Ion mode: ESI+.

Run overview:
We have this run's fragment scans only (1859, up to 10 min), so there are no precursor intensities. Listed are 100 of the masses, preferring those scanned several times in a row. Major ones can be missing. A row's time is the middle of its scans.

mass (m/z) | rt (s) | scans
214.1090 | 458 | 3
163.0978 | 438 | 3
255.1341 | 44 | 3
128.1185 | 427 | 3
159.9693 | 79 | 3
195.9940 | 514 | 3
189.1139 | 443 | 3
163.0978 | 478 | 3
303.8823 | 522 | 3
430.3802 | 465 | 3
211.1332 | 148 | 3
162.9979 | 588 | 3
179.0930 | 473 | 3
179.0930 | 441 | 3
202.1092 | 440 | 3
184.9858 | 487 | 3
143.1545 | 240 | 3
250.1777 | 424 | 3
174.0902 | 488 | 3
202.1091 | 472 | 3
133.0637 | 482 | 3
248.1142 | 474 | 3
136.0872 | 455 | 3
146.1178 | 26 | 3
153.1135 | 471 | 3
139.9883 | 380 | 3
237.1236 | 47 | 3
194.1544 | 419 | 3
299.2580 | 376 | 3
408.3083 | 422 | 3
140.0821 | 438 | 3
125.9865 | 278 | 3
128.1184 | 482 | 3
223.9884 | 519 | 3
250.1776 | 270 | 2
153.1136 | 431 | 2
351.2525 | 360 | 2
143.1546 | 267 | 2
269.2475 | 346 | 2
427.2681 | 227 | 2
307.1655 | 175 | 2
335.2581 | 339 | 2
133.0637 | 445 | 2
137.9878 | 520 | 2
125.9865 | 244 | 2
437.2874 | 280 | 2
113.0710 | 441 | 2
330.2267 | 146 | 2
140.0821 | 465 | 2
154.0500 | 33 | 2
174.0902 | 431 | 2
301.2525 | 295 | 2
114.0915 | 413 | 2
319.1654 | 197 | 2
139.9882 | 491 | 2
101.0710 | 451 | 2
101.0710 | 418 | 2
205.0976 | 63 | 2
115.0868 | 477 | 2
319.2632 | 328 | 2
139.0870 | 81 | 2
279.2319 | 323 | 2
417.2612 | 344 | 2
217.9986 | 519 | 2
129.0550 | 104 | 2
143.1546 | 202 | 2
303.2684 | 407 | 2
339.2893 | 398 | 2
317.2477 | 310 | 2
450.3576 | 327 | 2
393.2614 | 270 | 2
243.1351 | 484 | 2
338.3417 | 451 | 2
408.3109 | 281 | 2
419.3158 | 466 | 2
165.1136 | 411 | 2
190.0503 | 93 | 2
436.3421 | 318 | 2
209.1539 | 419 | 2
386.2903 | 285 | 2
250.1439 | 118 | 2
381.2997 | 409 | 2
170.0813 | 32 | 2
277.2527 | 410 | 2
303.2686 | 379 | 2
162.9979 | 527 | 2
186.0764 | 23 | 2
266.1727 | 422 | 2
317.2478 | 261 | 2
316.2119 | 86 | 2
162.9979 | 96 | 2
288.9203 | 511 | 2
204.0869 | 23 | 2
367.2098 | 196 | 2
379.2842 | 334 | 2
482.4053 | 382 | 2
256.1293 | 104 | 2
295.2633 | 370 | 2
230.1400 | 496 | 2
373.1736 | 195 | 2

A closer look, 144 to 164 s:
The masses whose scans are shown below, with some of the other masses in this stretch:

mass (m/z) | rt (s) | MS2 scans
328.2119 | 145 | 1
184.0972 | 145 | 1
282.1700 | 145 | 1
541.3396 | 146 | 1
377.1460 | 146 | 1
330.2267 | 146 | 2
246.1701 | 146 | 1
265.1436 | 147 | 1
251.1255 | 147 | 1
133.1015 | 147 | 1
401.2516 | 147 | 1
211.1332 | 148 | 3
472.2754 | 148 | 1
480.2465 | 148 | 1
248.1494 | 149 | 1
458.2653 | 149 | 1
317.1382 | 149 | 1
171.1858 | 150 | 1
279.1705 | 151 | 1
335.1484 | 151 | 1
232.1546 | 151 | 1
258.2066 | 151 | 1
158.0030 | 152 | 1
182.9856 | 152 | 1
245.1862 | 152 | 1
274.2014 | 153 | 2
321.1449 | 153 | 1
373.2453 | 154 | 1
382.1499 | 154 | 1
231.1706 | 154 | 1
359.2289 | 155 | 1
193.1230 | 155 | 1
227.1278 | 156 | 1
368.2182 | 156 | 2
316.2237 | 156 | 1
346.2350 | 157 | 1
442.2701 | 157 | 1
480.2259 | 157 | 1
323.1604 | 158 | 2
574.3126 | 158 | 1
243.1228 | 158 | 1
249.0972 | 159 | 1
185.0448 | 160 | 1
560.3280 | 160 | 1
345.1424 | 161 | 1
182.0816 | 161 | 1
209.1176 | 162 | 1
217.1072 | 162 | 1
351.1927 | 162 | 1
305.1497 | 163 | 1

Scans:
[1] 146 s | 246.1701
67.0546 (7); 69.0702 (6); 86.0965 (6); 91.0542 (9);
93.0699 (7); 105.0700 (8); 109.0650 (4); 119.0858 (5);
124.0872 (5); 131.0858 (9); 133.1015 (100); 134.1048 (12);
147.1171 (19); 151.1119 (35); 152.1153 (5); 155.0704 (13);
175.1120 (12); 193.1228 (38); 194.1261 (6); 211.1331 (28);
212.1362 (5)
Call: Ion formula C12H24NO4+; adduct and structure open.
Peak assignments: 67.0546 C5H7+ loss of C7H17NO4 | 69.0702 C5H9+ loss of C7H15NO4 | 91.0542 C7H7+ | 93.0699 C7H9+ | 105.0700 C8H9+ | 109.0650 C7H9O+ | 119.0858 C9H11+ | 131.0858 C10H11+ | 133.1015 C10H13+ | 147.1171 C11H15+ | 151.1119 C10H15O+ | 175.1120 C12H15O+ | 193.1228 C12H17O2+ loss of 2 H2O + NH3 | 211.1331 C12H19O3+ loss of H2O + NH3

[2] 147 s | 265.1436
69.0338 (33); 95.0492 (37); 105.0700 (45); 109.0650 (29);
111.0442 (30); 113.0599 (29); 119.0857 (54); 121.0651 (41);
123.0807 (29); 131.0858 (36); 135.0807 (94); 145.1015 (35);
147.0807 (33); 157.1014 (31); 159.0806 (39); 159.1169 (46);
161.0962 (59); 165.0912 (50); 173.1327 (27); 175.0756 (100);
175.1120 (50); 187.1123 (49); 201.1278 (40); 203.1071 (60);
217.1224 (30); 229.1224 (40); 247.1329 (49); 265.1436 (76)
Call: Ion formula C15H21O4+; adduct and structure open.
Peak assignments: 69.0338 C4H5O+ loss of C11H16O3 | 95.0492 C6H7O+ loss of C9H14O3 | 105.0700 C8H9+ loss of C7H12O4 | 109.0650 C7H9O+ loss of C8H12O3 | 111.0442 C6H7O2+ loss of C9H14O2 | 113.0599 C6H9O2+ loss of C9H12O2 | 119.0857 C9H11+ loss of C6H10O4 | 121.0651 C8H9O+ loss of C7H12O3 | 123.0807 C8H11O+ loss of C7H10O3 | 131.0858 C10H11+ loss of C5H10O4 | 135.0807 C9H11O+ loss of C6H10O3 | 145.1015 C11H13+ loss of C4H8O4 | 147.0807 C10H11O+ loss of C5H10O3 | 157.1014 C12H13+ loss of C3H8O4 | 159.0806 C11H11O+ loss of C4H10O3 | 159.1169 C12H15+ loss of C3H6O4 | 161.0962 C11H13O+ loss of C4H8O3 | 165.0912 C10H13O2+ loss of C5H8O2 | 173.1327 C13H17+ loss of C2H4O4 | 175.0756 C11H11O2+ loss of C4H10O2 | 175.1120 C12H15O+ loss of C3H6O3 | 187.1123 C13H15O+ loss of C2H6O3 | 201.1278 C14H17O+ loss of CH2O2 + H2O | 203.1071 C13H15O2+ loss of C2H6O2 | 217.1224 C14H17O2+ loss of CH4O2 | 229.1224 C15H17O2+ loss of 2 H2O | 247.1329 C15H19O3+ loss of H2O | 265.1436 precursor

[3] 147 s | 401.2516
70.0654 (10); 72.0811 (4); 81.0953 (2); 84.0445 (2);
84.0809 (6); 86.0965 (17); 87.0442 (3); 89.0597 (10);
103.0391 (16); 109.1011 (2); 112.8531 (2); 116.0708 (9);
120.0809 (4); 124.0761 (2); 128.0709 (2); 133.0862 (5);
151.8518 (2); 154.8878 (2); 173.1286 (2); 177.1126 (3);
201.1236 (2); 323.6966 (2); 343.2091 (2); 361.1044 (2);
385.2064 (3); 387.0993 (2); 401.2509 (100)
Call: By mass alone: 173.1286 C8H17N2O2+, 133.0862 C6H13O3+, 128.0709 C6H10NO2+, 124.0761 C7H10NO+, 120.0809 C8H10N+, 116.0708 C5H10NO2+, 109.1011 C8H13+, 103.0391 C4H7O3+, 89.0597 C4H9O2+, 87.0442 C4H7O2+, 86.0965 C5H12N+, 84.0809 C5H10N+, 84.0445 C4H6NO+, 72.0811 C4H10N+, 70.0654 C4H8N+.

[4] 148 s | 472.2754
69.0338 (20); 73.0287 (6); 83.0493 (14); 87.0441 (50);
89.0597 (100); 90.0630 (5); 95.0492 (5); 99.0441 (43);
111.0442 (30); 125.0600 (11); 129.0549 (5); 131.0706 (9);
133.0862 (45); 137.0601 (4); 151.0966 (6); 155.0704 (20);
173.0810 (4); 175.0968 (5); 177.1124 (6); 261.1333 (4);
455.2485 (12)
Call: Ion C20H42NO11+, likely [M+NH4]+ of C20H38O11; structure open.
Peak assignments: 69.0338 C4H5O+ | 73.0287 C3H5O2+ | 83.0493 C5H7O+ | 87.0441 C4H7O2+ | 89.0597 C4H9O2+ | 95.0492 C6H7O+ | 99.0441 C5H7O2+ | 111.0442 C6H7O2+ | 125.0600 C7H9O2+ | 129.0549 C6H9O3+ | 131.0706 C6H11O3+ | 133.0862 C6H13O3+ | 137.0601 C8H9O2+ | 151.0966 C6H15O4+ | 155.0704 C8H11O3+ | 173.0810 C8H13O4+ | 175.0968 C8H15O4+ | 177.1124 C8H17O4+ | 455.2485 C20H39O11+ loss of NH3
Ranked candidates for C20H38O11 [M+NH4]+: OCCOCCOCCOCCOC1COC2C(OCCOCCOCCO)COC12 (in silico) (0.12) | OCCOCCOCCOCCOC=COC=COCCOCCOCCOCCO (in silico) (0.03) | none of these (0.85)

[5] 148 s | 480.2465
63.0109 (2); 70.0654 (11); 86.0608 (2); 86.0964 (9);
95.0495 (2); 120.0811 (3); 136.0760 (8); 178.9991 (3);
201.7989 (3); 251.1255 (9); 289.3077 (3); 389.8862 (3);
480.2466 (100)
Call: Ion C25H35N3NaO5+, likely [M+Na]+ of C25H35N3O5; structure open. Another ion of the same compound would help confirm this.
Peak assignments: 63.0109 C4HN+• | 70.0654 C4H8N+ | 86.0608 C4H8NO+ | 86.0964 C5H12N+ | 95.0495 C6H7O+ | 120.0811 C8H10N+ | 136.0760 C8H10NO+ | 251.1255 C12H20NaO4+ | 480.2466 precursor

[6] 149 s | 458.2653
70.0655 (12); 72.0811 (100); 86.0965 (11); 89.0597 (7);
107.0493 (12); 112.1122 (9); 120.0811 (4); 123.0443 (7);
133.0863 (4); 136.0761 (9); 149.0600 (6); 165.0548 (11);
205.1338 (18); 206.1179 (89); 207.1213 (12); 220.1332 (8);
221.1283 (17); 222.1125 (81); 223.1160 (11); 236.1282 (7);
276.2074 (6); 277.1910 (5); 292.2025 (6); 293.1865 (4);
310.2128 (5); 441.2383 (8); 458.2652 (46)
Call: Appears at about the same time as scan 5, and the two masses fit one molecule, C25H35N3O5, as [M+Na]+ there and [M+H]+ here. The ion is then C25H36N3O5+.
Peak assignments: 70.0655 C4H8N+ | 72.0811 C4H10N+ | 86.0965 C5H12N+ | 107.0493 C7H7O+ | 112.1122 C7H14N+ | 120.0811 C8H10N+ | 123.0443 C7H7O2+ | 136.0761 C8H10NO+ | 149.0600 C9H9O2+ | 165.0548 C9H9O3+ | 205.1338 C12H17N2O+ | 206.1179 C12H16NO2+ | 220.1332 C13H18NO2+ | 221.1283 C12H17N2O2+ | 222.1125 C12H16NO3+ | 236.1282 C13H18NO3+ | 276.2074 C16H26N3O+ loss of C9H10O4 | 277.1910 C16H25N2O2+ loss of C9H11NO3 | 292.2025 C16H26N3O2+ loss of C9H10O3 | 293.1865 C16H25N2O3+ loss of C9H11NO2 | 310.2128 C16H28N3O3+ loss of C9H8O2 | 441.2383 C25H33N2O5+ loss of NH3 | 458.2652 precursor
Ranked candidates for C25H35N3O5 [M+H]+: NCCCCN(CCCNC(=O)CCc1ccc(O)cc1)C(=O)CCc1ccc(O)c(O)c1 (in silico) (0.10) | NCCCCN(CCCNC(=O)CCc1ccc(O)c(O)c1)C(=O)CCc1ccc(O)cc1 (in silico) (0.06) | none of these (0.84)

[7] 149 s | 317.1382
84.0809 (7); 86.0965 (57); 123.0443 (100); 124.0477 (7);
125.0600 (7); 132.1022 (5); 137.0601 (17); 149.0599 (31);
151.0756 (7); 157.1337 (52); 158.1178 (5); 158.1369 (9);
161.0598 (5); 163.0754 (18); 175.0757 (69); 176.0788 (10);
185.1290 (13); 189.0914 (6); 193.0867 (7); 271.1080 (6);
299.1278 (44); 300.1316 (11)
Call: Candidate ion formulas, none certain: C12H22N4O4P+, score 0.21. Precursor loses H2O to 299.1278. By mass alone: 158.1178 C8H16NO2+, 157.1337 C8H17N2O+, 151.0756 C9H11O2+, 137.0601 C8H9O2+, 132.1022 C6H14NO2+, 125.0600 C7H9O2+, 123.0443 C7H7O2+, 86.0965 C5H12N+, 84.0809 C5H10N+.

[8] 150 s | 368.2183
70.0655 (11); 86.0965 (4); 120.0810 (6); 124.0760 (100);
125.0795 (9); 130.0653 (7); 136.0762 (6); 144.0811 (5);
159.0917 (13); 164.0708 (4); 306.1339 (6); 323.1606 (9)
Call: Ion formula probably C18H30N3O5+. Another ion of the same compound would help confirm this.
Peak assignments: 70.0655 C4H8N+ | 86.0965 C5H12N+ | 120.0810 C8H10N+ | 124.0760 C7H10NO+ | 130.0653 C9H8N+ | 136.0762 C8H10NO+ | 144.0811 C10H10N+ | 159.0917 C10H11N2+ | 164.0708 C9H10NO2+ | 323.1606 C16H23N2O5+ loss of C2H7N

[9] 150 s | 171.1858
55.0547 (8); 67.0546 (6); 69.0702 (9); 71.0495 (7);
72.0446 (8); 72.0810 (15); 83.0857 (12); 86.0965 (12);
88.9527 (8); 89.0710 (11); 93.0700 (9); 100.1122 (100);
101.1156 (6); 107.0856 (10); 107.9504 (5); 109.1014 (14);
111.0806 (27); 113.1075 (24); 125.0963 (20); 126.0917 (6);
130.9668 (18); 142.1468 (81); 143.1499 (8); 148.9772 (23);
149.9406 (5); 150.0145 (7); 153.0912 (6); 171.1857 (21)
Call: Ion C10H23N2+, likely [M+H]+ of C10H22N2; structure open.
Peak assignments: 55.0547 C4H7+ loss of C6H16N2 | 67.0546 C5H7+ | 69.0702 C5H9+ loss of C5H14N2 | 72.0810 C4H10N+ loss of C6H13N | 83.0857 C6H11+ loss of C4H12N2 | 86.0965 C5H12N+ loss of C5H11N | 93.0700 C7H9+ | 100.1122 C6H14N+ loss of C4H9N | 113.1075 C6H13N2+ loss of C4H10 | 171.1857 precursor

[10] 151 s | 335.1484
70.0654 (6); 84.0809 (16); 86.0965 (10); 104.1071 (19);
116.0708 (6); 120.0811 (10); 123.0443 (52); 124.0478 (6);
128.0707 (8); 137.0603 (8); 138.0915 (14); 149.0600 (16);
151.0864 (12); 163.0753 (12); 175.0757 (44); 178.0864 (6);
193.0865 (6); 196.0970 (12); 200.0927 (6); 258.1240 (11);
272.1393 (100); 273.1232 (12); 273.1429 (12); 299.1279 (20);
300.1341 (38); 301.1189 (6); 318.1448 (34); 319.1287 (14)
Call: Precursor loses 2 H2O to 299.1279. By mass alone: 151.0864 C8H11N2O+, 138.0915 C8H12NO+, 137.0603 C8H9O2+, 128.0707 C6H10NO2+, 123.0443 C7H7O2+, 120.0811 C8H10N+, 116.0708 C5H10NO2+, 104.1071 C5H14NO+, 86.0965 C5H12N+, 84.0809 C5H10N+, 70.0654 C4H8N+.

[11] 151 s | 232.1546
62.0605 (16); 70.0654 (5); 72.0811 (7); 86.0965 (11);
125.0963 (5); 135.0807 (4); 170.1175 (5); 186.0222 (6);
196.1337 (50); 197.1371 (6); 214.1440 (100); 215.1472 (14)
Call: Ion formula C11H22NO4+; adduct and structure open.
Peak assignments: 62.0605 C2H8NO+ loss of C9H14O3 | 70.0654 C4H8N+ loss of C7H14O4 | 72.0811 C4H10N+ loss of C7H12O4 | 86.0965 C5H12N+ loss of C6H10O4 | 125.0963 C8H13O+ loss of C3H9NO3 | 135.0807 C9H11O+ | 170.1175 C9H16NO2+ loss of C2H6O2 | 196.1337 C11H18NO2+ loss of 2 H2O | 214.1440 C11H20NO3+ loss of H2O

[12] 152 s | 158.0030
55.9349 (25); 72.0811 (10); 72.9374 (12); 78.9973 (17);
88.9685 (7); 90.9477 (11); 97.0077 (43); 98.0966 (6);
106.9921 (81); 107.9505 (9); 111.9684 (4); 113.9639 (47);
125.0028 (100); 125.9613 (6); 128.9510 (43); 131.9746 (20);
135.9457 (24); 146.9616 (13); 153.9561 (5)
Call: Probably not a sample metabolite as such: iron adduct ion, FeC5H10O2+. A better scan would help confirm this.

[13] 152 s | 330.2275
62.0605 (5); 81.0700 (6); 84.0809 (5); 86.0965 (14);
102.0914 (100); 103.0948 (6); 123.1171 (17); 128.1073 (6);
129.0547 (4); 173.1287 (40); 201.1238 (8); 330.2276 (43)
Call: Ion C17H32NO5+, likely [M+H]+ of C17H31NO5; structure open.
Peak assignments: 62.0605 C2H8NO+ | 81.0700 C6H9+ | 84.0809 C5H10N+ | 86.0965 C5H12N+ | 102.0914 C5H12NO+ | 123.1171 C9H15+ | 128.1073 C7H14NO+ | 129.0547 C6H9O3+ | 330.2276 precursor
Ranked candidates for C17H31NO5 [M+H]+: CCOC(=O)CCC(=O)OC1CC(C)(C)N(CCO)C(C)(C)C1 (in silico) (0.19) | CCOC(=O)CCC(=O)OC(C)N1C(C)(C)CC(O)CC1(C)C (0.06) | none of these (0.75)

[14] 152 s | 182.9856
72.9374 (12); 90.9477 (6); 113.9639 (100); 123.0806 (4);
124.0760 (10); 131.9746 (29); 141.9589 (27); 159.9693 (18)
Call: Likely inorganic or metal-containing ion.

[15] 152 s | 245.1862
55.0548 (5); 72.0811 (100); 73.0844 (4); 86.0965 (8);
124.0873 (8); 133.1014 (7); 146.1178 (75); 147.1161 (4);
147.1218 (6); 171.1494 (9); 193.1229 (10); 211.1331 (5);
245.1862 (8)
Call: Ion C12H25N2O3+, likely [M+H]+ of C12H24N2O3; structure open. Likely class: Carboxylic acids and derivatives.
Peak assignments: 55.0548 C4H7+ loss of C8H18N2O3 | 72.0811 C4H10N+ loss of C8H15NO3 | 86.0965 C5H12N+ loss of C7H13NO3 | 133.1014 C10H13+ | 146.1178 C7H16NO2+ loss of C5H9NO | 147.1161 C11H15+ | 171.1494 C9H19N2O+ loss of C3H6O2 | 245.1862 precursor
Ranked candidates for C12H24N2O3 [M+H]+: COC(=O)C(CC(C)C)NC(=O)C(N)C(C)C (0.17) | none of these (0.83)

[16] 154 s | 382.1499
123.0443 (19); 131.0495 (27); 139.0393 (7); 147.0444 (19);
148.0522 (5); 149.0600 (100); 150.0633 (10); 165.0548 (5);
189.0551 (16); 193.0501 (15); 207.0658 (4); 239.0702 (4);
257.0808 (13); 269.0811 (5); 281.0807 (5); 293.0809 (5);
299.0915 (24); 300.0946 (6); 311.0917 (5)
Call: Ion C18H24NO8+, likely [M+NH4]+ of C18H20O8; structure open.
Peak assignments: 123.0443 C7H7O2+ | 131.0495 C9H7O+ | 139.0393 C7H7O3+ | 147.0444 C9H7O2+ | 149.0600 C9H9O2+ | 165.0548 C9H9O3+ | 189.0551 C11H9O3+ loss of C7H15NO5 | 193.0501 C10H9O4+ loss of C8H15NO4 | 207.0658 C11H11O4+ loss of C7H13NO4 | 239.0702 C15H11O3+ | 257.0808 C15H13O4+ | 269.0811 C16H13O4+ | 281.0807 C17H13O4+ | 293.0809 C18H13O4+ | 299.0915 C17H15O5+ | 311.0917 C18H15O5+

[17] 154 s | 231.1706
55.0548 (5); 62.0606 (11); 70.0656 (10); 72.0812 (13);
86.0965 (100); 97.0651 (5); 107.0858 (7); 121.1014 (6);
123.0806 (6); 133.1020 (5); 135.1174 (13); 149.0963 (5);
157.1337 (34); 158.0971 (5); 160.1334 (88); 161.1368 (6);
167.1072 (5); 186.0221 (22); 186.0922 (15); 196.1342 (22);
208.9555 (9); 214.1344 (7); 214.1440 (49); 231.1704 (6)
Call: Ion C11H23N2O3+, likely [M+H]+ of C11H22N2O3; structure open.
Peak assignments: 55.0548 C4H7+ loss of C7H16N2O3 | 62.0606 C2H8NO+ loss of C9H15NO2 | 70.0656 C4H8N+ loss of C7H15NO3 | 72.0812 C4H10N+ loss of C7H13NO3 | 86.0965 C5H12N+ loss of C6H11NO3 | 97.0651 C6H9O+ loss of C5H14N2O2 | 107.0858 C8H11+ | 121.1014 C9H13+ | 123.0806 C8H11O+ | 133.1020 C10H13+ | 135.1174 C10H15+ | 149.0963 C10H13O+ | 157.1337 C8H17N2O+ loss of C3H6O2 | 160.1334 C8H18NO2+ loss of C3H5NO | 167.1072 C10H15O2+ | 196.1342 C11H18NO2+ loss of H2O + NH3 | 214.1440 C11H20NO3+ loss of NH3 | 231.1704 precursor

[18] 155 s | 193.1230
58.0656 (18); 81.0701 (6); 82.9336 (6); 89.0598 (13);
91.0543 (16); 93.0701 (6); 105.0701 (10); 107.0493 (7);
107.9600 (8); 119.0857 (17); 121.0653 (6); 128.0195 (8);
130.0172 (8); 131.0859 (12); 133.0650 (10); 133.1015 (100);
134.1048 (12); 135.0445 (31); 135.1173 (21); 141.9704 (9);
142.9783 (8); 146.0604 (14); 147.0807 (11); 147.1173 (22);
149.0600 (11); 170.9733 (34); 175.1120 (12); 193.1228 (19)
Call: Ion C12H17O2+, likely [M+H]+ of C12H16O2; structure open.
Peak assignments: 81.0701 C6H9+ loss of C6H8O2 | 91.0543 C7H7+ loss of C5H10O2 | 93.0701 C7H9+ loss of C5H8O2 | 105.0701 C8H9+ loss of C4H8O2 | 107.0493 C7H7O+ loss of C5H10O | 119.0857 C9H11+ loss of C3H6O2 | 121.0653 C8H9O+ loss of C4H8O | 131.0859 C10H11+ loss of C2H6O2 | 133.0650 C9H9O+ loss of C3H8O | 133.1015 C10H13+ loss of C2H4O2 | 135.0445 C8H7O2+ loss of C4H10 | 135.1173 C10H15+ loss of C2H2O2 | 147.0807 C10H11O+ loss of C2H6O | 147.1173 C11H15+ loss of CH2O2 | 149.0600 C9H9O2+ loss of C3H8 | 175.1120 C12H15O+ loss of H2O | 193.1228 precursor

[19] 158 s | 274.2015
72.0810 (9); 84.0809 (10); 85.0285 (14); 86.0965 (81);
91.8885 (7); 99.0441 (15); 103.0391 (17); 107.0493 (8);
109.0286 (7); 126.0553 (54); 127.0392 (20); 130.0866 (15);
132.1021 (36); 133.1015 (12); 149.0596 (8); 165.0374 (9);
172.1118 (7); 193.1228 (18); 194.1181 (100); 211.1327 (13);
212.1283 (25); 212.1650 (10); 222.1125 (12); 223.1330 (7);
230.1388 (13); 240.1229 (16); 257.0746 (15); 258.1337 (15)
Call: Ion formula probably C14H28NO4+. Likely class: Carboxylic acids and derivatives.
Peak assignments: 72.0810 C4H10N+ | 84.0809 C5H10N+ loss of C9H18O4 | 85.0285 C4H5O2+ loss of C10H23NO2 | 86.0965 C5H12N+ loss of C9H16O4 | 99.0441 C5H7O2+ loss of C9H21NO2 | 103.0391 C4H7O3+ loss of C10H21NO | 107.0493 C7H7O+ | 109.0286 C6H5O2+ | 126.0553 C6H8NO2+ | 127.0392 C6H7O3+ | 130.0866 C6H12NO2+ loss of C8H16O2 | 132.1021 C6H14NO2+ loss of C8H14O2 | 133.1015 C10H13+ | 149.0596 C9H9O2+ | 172.1118 C12H14N+ | 193.1228 C12H17O2+ | 194.1181 C11H16NO2+ | 211.1327 C12H19O3+ | 212.1283 C11H18NO3+ | 212.1650 C12H22NO2+ loss of C2H6O2 | 230.1388 C11H20NO4+ loss of C3H8

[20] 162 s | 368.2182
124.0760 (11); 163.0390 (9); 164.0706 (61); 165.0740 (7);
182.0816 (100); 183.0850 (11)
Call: Ion formula probably C18H30N3O5+. Another ion of the same compound would help confirm this.
Peak assignments: 124.0760 C7H10NO+ | 163.0390 C9H7O3+ | 164.0706 C9H10NO2+ | 182.0816 C9H12NO3+ loss of C9H18N2O2

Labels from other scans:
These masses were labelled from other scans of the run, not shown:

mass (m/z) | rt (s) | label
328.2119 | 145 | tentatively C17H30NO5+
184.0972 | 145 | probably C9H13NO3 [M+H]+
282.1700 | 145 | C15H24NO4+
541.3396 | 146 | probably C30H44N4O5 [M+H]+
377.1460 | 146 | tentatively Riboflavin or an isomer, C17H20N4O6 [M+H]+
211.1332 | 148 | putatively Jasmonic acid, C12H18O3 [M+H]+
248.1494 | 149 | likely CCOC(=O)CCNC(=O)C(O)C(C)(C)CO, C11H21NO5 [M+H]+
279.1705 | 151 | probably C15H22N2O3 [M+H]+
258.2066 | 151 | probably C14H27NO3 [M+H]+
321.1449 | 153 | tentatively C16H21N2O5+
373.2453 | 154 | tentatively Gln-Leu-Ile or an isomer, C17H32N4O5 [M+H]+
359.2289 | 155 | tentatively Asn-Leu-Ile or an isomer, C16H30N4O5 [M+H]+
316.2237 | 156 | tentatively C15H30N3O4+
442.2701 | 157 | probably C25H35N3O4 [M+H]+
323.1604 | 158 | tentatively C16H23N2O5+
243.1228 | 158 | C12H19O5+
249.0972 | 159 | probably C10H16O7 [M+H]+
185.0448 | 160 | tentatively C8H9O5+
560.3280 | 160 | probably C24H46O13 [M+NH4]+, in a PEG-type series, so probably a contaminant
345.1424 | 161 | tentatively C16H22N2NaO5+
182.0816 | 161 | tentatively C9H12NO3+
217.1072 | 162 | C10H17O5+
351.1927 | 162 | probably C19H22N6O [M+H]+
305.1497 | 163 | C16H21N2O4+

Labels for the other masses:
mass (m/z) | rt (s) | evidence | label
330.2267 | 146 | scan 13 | probably C17H31NO5 [M+H]+
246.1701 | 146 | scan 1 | C12H24NO4+
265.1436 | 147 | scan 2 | C15H21O4+
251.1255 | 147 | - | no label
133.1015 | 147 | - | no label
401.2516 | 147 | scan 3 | no label
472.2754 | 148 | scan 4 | probably C20H38O11 [M+NH4]+, in a PEG-type series, so probably a contaminant
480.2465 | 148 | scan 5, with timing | probably [M+Na]+ of the molecule that gives 458.2653 (C25H35N3O5)
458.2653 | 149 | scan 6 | probably C25H35N3O5 [M+H]+
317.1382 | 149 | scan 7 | no label
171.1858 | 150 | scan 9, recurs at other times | probably C10H22N2 [M+H]+ (perhaps background, or a peak's tail)
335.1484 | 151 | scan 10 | no label
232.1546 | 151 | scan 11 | C11H22NO4+
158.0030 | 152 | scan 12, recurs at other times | probably an iron adduct ion (perhaps background, or a peak's tail)
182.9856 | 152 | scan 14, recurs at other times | probably an inorganic or metal-containing ion (perhaps background, or a peak's tail)
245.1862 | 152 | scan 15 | probably C12H24N2O3 [M+H]+
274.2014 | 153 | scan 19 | tentatively C14H28NO4+
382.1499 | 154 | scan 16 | probably C18H20O8 [M+NH4]+
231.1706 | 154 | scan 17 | probably C11H22N2O3 [M+H]+
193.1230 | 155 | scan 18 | probably C12H16O2 [M+H]+
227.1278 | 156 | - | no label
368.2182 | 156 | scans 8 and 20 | tentatively C18H30N3O5+
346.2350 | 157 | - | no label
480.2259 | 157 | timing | probably [M+K]+ of the molecule that gives 442.2701 (C25H35N3O4)
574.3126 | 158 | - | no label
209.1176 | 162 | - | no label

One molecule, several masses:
- At 149 s, 2 masses probably come from one molecule, C25H35N3O5: 458.2653 [M+H]+ and 480.2465 [M+Na]+.
- At 157 s, 2 masses probably come from one molecule, C25H35N3O4: 442.2701 [M+H]+ and 480.2259 [M+K]+.